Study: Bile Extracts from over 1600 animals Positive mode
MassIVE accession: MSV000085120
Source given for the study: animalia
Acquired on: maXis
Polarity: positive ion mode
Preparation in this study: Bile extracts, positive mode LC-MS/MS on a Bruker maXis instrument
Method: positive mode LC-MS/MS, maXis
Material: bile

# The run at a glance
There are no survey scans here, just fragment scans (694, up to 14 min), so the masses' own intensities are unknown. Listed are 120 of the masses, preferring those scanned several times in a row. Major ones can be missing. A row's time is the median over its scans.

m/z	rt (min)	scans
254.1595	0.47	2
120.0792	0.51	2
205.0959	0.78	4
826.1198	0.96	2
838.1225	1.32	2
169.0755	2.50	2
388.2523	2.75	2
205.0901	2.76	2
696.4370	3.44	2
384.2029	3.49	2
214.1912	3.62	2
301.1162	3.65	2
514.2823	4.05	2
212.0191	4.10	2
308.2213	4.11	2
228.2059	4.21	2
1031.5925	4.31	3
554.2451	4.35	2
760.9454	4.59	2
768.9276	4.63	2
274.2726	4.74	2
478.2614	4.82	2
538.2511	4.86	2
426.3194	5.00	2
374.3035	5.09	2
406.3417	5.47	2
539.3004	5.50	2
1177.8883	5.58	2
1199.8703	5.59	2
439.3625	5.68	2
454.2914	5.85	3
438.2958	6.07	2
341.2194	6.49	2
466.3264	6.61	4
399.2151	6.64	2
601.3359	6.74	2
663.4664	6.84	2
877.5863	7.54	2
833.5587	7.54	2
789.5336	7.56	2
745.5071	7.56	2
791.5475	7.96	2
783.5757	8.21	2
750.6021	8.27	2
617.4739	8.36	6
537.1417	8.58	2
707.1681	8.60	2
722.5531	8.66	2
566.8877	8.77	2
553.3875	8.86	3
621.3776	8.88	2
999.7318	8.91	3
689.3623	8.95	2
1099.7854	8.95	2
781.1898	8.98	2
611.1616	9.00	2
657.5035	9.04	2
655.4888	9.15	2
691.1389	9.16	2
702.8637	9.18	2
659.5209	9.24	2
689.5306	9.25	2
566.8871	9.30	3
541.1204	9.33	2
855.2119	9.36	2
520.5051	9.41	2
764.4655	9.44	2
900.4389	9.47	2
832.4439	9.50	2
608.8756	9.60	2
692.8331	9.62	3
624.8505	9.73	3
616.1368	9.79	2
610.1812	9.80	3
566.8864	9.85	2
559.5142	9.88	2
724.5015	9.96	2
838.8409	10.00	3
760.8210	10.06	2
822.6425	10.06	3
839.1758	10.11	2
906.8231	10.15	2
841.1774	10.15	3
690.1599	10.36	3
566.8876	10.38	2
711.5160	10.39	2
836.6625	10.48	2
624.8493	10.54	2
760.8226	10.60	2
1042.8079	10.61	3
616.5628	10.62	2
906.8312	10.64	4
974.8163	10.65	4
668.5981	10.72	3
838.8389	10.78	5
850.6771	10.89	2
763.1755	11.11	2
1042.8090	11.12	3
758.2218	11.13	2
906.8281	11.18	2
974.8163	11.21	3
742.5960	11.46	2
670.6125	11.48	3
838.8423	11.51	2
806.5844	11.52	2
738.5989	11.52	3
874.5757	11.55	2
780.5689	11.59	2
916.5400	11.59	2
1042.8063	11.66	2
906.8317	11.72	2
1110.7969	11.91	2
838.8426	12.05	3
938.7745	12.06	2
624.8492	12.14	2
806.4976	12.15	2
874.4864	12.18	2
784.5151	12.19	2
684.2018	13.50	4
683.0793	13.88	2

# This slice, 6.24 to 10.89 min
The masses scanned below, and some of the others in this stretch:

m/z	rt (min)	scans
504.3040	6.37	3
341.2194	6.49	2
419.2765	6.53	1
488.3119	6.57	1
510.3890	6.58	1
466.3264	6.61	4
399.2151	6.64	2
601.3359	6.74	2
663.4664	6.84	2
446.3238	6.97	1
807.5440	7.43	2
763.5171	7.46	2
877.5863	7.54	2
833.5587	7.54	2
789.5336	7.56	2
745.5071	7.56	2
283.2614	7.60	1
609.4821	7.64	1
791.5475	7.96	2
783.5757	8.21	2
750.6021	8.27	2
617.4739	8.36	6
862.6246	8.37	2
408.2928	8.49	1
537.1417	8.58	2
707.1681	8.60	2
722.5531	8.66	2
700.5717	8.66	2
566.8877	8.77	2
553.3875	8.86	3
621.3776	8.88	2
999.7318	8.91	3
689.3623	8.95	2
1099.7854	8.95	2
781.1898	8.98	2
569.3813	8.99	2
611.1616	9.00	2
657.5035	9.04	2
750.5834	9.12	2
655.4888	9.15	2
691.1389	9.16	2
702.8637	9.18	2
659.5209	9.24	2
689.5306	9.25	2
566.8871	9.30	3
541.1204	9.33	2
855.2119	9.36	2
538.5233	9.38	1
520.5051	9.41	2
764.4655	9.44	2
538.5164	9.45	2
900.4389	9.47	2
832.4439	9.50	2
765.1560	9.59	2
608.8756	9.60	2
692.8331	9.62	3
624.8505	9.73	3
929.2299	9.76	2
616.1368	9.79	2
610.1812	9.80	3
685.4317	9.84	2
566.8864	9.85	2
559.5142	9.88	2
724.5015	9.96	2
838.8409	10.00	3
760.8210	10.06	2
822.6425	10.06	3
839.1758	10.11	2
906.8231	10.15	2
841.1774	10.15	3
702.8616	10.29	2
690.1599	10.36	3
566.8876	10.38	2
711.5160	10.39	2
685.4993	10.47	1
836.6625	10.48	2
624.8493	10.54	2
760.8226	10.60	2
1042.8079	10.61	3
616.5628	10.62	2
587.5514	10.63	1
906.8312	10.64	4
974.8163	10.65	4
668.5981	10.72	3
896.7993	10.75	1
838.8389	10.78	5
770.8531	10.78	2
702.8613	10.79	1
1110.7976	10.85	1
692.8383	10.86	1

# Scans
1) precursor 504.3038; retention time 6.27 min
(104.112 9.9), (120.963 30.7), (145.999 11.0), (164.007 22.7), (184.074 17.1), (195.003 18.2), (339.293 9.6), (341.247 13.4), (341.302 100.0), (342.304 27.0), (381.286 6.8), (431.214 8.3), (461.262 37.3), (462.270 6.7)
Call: Probably LPE 18:0, C23H48NO7P, as [M+Na]+.
Fragment ions:
- m/z 461.262 C21H43NaO7P+ (C2H5N lost)
- m/z 431.214 C19H37NaO7P+ (C4H11N lost)
- m/z 341.302 C21H41O3+
- m/z 164.007 C2H8NNaO4P+
- m/z 145.999 C4H5NO3P+

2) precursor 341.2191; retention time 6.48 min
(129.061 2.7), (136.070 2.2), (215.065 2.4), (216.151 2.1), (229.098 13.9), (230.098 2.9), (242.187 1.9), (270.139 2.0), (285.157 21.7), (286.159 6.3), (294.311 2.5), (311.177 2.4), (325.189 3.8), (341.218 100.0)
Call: Losses from the precursor: C4H8 to 285.157. Ranked ion formulas (unconfirmed): C21H29N2O2+ 0.08.

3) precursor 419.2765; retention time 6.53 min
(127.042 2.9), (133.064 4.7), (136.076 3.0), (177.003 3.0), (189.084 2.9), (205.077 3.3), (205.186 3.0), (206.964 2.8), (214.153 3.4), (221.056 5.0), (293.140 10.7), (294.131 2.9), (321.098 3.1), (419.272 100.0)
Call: Tentative composition C23H40NaO5+. This ion alone may not settle the call.

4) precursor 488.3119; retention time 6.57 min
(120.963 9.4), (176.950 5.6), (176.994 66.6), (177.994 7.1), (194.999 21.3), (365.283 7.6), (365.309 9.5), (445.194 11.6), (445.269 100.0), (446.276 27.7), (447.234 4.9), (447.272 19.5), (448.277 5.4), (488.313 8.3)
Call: A weak lead: LPE O-18:1, C23H48NO6P, [M+Na]+.
Fragment ions:
- m/z 488.313 C23H48NNaO6P+ precursor
- m/z 445.269 C21H43NaO6P+ (C2H5N lost)

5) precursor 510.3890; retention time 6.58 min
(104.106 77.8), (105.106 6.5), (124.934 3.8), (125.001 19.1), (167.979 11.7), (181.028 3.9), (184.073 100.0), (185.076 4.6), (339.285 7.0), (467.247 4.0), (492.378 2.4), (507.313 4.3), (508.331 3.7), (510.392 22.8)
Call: [M+H]+ of C26H56NO6P. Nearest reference: LPC O-18:0; the fit is partial. Compound class: ether lysophosphatidylcholine.
Fragment ions:
- m/z 510.392 C26H57NO6P+ precursor
- m/z 125.001 C2H6O4P+
- m/z 104.106 C5H14NO+

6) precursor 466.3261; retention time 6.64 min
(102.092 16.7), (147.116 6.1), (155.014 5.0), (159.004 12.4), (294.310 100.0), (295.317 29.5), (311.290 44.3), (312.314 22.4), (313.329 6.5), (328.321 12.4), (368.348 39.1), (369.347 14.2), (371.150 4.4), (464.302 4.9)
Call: Elutes with scan 4, and the two masses fit one molecule, C23H48NO6P, as [M+Na]+ there and [M+H]+ here. The ion is then C23H49NO6P+.

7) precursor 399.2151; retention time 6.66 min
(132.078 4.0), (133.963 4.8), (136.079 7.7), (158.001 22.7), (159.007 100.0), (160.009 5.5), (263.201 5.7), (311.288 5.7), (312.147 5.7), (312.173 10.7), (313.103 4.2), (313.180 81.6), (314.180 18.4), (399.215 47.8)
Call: Tentative composition C19H36NaO5S+. A better scan would help confirm this.

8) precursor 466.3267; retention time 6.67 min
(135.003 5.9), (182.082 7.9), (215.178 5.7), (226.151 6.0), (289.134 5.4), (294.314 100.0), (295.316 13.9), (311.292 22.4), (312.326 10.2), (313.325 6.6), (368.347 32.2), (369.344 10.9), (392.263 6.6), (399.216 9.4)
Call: Appears at about the same time as scan 4, and the two masses fit one molecule, C23H48NO6P, as [M+Na]+ there and [M+H]+ here. The ion is then C23H49NO6P+.
Fragment ions:
- m/z 368.347 C23H46NO2+ (H3PO4 lost)
- m/z 312.326 C20H42NO+
- m/z 311.292 C20H39O2+
- m/z 294.314 C20H40N+
- m/z 215.178 C16H23+

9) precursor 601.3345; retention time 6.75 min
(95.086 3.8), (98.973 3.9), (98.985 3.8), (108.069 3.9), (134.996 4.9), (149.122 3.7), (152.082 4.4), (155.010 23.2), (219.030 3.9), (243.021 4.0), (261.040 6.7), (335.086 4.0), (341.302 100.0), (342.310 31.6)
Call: Probably LPI 18:0, C27H53O12P, as [M+H]+.
Fragment ions:
- m/z 341.302 C21H41O3+
- m/z 261.040 C13H9O6+
- m/z 155.010 C3H8O5P+

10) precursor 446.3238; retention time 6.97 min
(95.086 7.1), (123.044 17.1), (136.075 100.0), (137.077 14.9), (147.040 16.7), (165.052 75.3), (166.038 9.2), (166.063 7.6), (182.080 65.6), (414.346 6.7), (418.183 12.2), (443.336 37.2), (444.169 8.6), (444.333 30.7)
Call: The ion is C27H44NO4+. Likely class: Carboxylic acids and derivatives.
Fragment ions:
- m/z 182.080 C9H12NO3+
- m/z 166.063 C12H8N+
- m/z 165.052 C9H9O3+
- m/z 136.075 C8H10NO+
- m/z 123.044 C7H7O2+
- m/z 95.086 C7H11+

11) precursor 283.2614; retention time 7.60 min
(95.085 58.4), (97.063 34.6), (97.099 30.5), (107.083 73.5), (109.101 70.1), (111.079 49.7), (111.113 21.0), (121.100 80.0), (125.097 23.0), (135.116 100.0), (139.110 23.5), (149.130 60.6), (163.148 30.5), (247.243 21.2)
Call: Likely formula C18H34O2 ([M+H]+, ion C18H35O2+).
Fragment ions:
- m/z 247.243 C18H31+ (2 H2O lost)
- m/z 139.110 C9H15O+
- m/z 135.116 C10H15+
- m/z 125.097 C8H13O+
- m/z 121.100 C9H13+
- m/z 111.079 C7H11O+
- m/z 109.101 C8H13+
- m/z 97.099 C7H13+
- m/z 97.063 C6H9O+
- m/z 95.085 C7H11+

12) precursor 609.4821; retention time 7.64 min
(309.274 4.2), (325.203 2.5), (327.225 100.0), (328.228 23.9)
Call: Ranked ion formulas (unconfirmed): C33H70O7P+ 0.21; C35H65N2O6+ 0.10.

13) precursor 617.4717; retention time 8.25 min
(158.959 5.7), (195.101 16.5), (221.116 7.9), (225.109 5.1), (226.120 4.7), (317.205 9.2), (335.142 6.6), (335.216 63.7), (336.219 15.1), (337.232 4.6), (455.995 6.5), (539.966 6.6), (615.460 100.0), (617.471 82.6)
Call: Tentative composition C36H66NaO6+. A better scan would help confirm this.

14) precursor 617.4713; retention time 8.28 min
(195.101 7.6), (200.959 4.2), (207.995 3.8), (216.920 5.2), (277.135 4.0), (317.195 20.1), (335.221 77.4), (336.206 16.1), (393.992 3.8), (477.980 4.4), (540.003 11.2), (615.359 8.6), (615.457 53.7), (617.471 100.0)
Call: Likely formula C36H66O6 ([M+Na]+, ion C36H66NaO6+). A better scan would help confirm this.
Fragment ions:
- m/z 617.471 C36H66NaO6+ precursor
- m/z 335.221 C20H31O4+
- m/z 195.101 C11H15O3+

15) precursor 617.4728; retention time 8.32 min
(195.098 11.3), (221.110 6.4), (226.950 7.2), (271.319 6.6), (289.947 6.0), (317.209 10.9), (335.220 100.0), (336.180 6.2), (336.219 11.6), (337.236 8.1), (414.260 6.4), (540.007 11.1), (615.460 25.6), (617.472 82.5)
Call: Likely formula C36H66O6 ([M+Na]+, ion C36H66NaO6+). A better scan would help confirm this.
Fragment ions:
- m/z 617.472 C36H66NaO6+ precursor
- m/z 195.098 C9H16NaO3+

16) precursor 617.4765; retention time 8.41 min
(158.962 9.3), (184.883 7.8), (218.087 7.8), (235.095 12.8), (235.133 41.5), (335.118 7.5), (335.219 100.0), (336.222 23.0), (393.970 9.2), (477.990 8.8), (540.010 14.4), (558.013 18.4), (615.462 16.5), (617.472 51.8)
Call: Tentative composition C36H66NaO6+. A better scan would help confirm this.
Fragment ions:
- m/z 617.472 C36H66NaO6+ precursor
- m/z 235.133 C14H19O3+

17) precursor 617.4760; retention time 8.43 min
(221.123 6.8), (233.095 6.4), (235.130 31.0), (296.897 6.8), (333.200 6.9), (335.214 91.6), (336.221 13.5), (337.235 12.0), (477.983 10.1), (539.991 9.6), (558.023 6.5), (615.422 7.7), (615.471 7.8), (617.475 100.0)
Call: Tentative composition C36H66NaO6+. A better scan would help confirm this.

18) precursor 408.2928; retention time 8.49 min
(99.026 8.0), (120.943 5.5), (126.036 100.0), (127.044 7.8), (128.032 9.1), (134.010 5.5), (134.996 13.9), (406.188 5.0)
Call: Likely formula C24H41NO2S ([M+H]+, ion C24H42NO2S+). A better scan would help confirm this.
Fragment ions:
- m/z 126.036 C6H8NS+
- m/z 99.026 C5H7S+

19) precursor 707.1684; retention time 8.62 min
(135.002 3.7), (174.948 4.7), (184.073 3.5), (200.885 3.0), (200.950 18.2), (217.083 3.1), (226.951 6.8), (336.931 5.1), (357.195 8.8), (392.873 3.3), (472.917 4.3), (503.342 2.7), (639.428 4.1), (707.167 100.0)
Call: Likely siloxane background ion. A better scan would help confirm this.

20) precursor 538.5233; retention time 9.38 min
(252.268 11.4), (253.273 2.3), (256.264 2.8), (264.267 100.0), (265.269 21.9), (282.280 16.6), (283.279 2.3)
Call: Cer 18:1;O2/16:0, C34H67NO3, [M+H]+ (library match). (ceramide).
Fragment ions:
- m/z 282.280 C18H36NO+
- m/z 264.267 C18H34N+
- m/z 256.264 C16H34NO+
- m/z 252.268 C17H34N+

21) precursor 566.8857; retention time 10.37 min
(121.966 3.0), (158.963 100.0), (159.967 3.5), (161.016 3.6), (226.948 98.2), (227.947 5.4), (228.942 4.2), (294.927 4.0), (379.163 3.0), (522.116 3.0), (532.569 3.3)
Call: Likely salt cluster ion.

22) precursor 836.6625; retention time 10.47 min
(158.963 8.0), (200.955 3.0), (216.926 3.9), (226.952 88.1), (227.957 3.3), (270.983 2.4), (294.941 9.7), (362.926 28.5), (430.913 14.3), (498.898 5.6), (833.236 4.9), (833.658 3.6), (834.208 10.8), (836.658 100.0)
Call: The ion is C47H91NNaO9+. This ion alone may not settle the call. Much of the strong signal is not assigned to this ion.

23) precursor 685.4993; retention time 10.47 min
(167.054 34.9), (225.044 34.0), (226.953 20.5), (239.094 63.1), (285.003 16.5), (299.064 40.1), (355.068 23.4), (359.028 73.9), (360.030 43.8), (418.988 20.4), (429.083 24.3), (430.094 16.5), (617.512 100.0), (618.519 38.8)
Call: Likely siloxane background ion.

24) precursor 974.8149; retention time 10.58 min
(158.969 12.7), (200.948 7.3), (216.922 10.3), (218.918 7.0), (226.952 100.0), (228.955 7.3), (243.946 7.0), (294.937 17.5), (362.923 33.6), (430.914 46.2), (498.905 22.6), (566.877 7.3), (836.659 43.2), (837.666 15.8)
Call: Tentative composition C63H108NO6+. A better scan would help confirm this. Much of the strong signal is not assigned to this ion.

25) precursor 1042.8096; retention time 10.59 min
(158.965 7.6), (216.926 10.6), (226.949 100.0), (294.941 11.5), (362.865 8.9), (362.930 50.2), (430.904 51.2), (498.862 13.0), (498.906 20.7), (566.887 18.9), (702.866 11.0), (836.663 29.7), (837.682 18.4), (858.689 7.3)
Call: Probably not a sample metabolite as such: salt cluster ion, C15H11O26F6Na14+.

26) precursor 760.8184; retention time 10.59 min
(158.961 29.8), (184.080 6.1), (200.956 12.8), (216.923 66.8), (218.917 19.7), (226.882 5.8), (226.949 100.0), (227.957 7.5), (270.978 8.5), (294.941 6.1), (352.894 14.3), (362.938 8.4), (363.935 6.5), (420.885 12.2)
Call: Probably not a sample metabolite as such: salt cluster ion, C10H10O20ClNa12+.

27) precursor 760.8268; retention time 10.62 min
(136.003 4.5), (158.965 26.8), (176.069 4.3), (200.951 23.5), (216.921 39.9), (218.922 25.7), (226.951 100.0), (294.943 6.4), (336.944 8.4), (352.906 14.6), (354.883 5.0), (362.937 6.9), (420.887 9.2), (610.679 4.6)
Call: Probably not a sample metabolite as such: salt cluster ion, C10H10O20ClNa12+.

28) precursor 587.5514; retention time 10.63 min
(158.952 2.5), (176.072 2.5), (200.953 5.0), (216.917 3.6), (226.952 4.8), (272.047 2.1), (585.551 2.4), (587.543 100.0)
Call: Likely inorganic or metal-containing ion. A better scan would help confirm this.

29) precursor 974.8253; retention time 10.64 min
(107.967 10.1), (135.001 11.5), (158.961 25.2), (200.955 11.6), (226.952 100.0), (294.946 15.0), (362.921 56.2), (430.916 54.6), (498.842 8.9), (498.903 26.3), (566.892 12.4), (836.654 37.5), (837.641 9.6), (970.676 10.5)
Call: Tentative composition C63H108NO6+. A better scan would help confirm this. Much of the strong signal is not assigned to this ion.

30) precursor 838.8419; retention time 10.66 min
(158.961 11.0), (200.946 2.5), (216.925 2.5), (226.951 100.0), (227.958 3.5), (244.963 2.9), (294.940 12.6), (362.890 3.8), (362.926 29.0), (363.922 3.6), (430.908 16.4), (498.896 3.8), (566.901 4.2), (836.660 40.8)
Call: Likely salt cluster ion.

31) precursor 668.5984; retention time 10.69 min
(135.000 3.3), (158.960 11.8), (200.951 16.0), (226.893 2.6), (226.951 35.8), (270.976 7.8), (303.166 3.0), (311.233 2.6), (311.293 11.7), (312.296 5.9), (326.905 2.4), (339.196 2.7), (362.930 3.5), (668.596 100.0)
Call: Likely inorganic or metal-containing ion.

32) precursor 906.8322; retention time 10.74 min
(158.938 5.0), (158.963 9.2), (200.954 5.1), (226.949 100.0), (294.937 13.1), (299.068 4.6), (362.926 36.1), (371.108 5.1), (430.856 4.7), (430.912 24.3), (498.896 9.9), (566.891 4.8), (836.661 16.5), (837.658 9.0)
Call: Likely salt cluster ion. A better scan would help confirm this.

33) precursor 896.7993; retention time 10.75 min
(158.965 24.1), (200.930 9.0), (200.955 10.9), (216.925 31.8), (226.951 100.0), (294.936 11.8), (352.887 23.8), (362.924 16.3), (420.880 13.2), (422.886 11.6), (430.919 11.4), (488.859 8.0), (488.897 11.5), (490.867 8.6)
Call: Probably not a sample metabolite as such: salt cluster ion, C12H12O24ClNa14+.

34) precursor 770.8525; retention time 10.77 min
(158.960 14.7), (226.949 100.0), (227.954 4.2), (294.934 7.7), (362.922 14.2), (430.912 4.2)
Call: Likely salt cluster ion. A better scan would help confirm this.

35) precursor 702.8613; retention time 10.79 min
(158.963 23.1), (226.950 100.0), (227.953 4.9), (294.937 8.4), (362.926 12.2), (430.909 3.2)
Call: Likely salt cluster ion. A better scan would help confirm this.

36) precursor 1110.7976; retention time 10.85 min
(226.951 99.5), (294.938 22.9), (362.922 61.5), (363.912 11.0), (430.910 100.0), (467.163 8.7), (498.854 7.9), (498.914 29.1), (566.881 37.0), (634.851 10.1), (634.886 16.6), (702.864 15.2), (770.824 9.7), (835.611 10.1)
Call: Probably not a sample metabolite as such: salt cluster ion, C16H12O28F6Na15+. A better scan would help confirm this.

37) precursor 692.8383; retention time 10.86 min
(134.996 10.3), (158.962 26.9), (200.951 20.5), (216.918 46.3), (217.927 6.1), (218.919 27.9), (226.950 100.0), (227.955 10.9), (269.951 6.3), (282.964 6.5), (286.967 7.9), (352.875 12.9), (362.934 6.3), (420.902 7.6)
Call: Likely inorganic or metal-containing ion.

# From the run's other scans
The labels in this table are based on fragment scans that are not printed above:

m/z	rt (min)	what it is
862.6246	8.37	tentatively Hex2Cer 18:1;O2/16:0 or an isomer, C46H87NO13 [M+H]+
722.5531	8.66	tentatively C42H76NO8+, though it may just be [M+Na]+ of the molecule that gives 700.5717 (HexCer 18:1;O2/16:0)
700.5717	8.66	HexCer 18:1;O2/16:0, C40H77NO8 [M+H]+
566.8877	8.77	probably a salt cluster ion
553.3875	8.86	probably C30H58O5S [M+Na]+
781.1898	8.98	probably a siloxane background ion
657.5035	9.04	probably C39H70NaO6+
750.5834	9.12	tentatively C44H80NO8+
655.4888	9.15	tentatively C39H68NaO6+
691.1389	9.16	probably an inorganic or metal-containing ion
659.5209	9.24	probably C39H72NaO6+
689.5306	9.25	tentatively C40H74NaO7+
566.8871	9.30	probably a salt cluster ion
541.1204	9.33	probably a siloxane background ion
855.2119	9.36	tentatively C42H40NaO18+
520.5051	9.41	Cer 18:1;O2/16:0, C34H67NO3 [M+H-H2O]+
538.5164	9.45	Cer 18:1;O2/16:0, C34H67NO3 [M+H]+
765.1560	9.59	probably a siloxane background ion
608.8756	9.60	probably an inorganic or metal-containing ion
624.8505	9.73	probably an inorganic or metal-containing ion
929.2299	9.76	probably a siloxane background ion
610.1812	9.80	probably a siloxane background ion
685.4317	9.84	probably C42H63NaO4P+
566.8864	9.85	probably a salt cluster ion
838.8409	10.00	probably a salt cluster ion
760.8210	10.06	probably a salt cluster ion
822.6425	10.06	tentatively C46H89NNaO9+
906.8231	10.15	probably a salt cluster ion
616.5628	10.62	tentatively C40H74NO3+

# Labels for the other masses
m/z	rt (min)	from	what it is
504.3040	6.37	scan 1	likely LPE 18:0, C23H48NO7P [M+Na]+
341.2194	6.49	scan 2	unknown
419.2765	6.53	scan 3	tentatively C23H40NaO5+
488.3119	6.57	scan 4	tentatively LPE O-18:1, C23H48NO6P [M+Na]+
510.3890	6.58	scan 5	tentatively LPC O-18:0 or an isomer, C26H56NO6P [M+H]+
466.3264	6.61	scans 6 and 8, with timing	probably [M+H]+ of the molecule that gives 488.3119 (tentatively LPE O-18:1)
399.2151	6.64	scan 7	tentatively C19H36NaO5S+
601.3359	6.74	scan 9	likely LPI 18:0, C27H53O12P [M+H]+
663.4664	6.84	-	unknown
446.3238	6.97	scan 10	C27H44NO4+
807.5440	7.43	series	probably a PEG-type polymer or detergent, in a series with steps of C2H4O
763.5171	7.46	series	probably a PEG-type polymer or detergent, in a series with steps of C2H4O
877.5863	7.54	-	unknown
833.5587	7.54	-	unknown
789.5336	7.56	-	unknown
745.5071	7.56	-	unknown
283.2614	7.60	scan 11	probably C18H34O2 [M+H]+
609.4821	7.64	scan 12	unknown
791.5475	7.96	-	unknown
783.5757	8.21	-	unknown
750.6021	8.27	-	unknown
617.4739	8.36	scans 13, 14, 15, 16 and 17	probably C36H66O6 [M+Na]+
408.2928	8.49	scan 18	probably C24H41NO2S [M+H]+
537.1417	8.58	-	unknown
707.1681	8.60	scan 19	probably a siloxane background ion
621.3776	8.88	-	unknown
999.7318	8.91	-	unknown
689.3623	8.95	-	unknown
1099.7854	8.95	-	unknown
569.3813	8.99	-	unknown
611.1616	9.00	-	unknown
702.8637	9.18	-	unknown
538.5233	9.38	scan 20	putatively Cer 18:1;O2/16:0, C34H67NO3 [M+H]+
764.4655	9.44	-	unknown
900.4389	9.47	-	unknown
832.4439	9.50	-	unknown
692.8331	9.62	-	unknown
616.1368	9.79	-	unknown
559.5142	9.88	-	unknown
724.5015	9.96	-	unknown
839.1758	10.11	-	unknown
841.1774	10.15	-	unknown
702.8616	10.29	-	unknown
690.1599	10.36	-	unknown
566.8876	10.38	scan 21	probably a salt cluster ion
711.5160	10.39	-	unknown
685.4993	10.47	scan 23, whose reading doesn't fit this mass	unknown
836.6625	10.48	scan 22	probably C47H91NNaO9+ (the spectrum may be mixed)
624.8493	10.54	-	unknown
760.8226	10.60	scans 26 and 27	probably a salt cluster ion
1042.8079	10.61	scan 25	probably a salt cluster ion
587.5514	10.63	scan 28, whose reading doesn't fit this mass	unknown
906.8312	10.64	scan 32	probably a salt cluster ion
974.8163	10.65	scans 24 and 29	tentatively C63H108NO6+ (the spectrum may be mixed)
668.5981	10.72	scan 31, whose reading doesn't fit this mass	unknown
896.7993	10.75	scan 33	probably a salt cluster ion
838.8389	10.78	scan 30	probably a salt cluster ion
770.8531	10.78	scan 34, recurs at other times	probably a salt cluster ion (perhaps background, or a peak's tail)
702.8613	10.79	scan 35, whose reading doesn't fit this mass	unknown
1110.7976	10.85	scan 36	probably a salt cluster ion
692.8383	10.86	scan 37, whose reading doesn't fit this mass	unknown

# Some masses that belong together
- At 6.57 min, 2 masses probably come from one molecule, tentatively LPE O-18:1 (C23H48NO6P): 488.3119 [M+Na]+ and 466.3264 [M+H]+.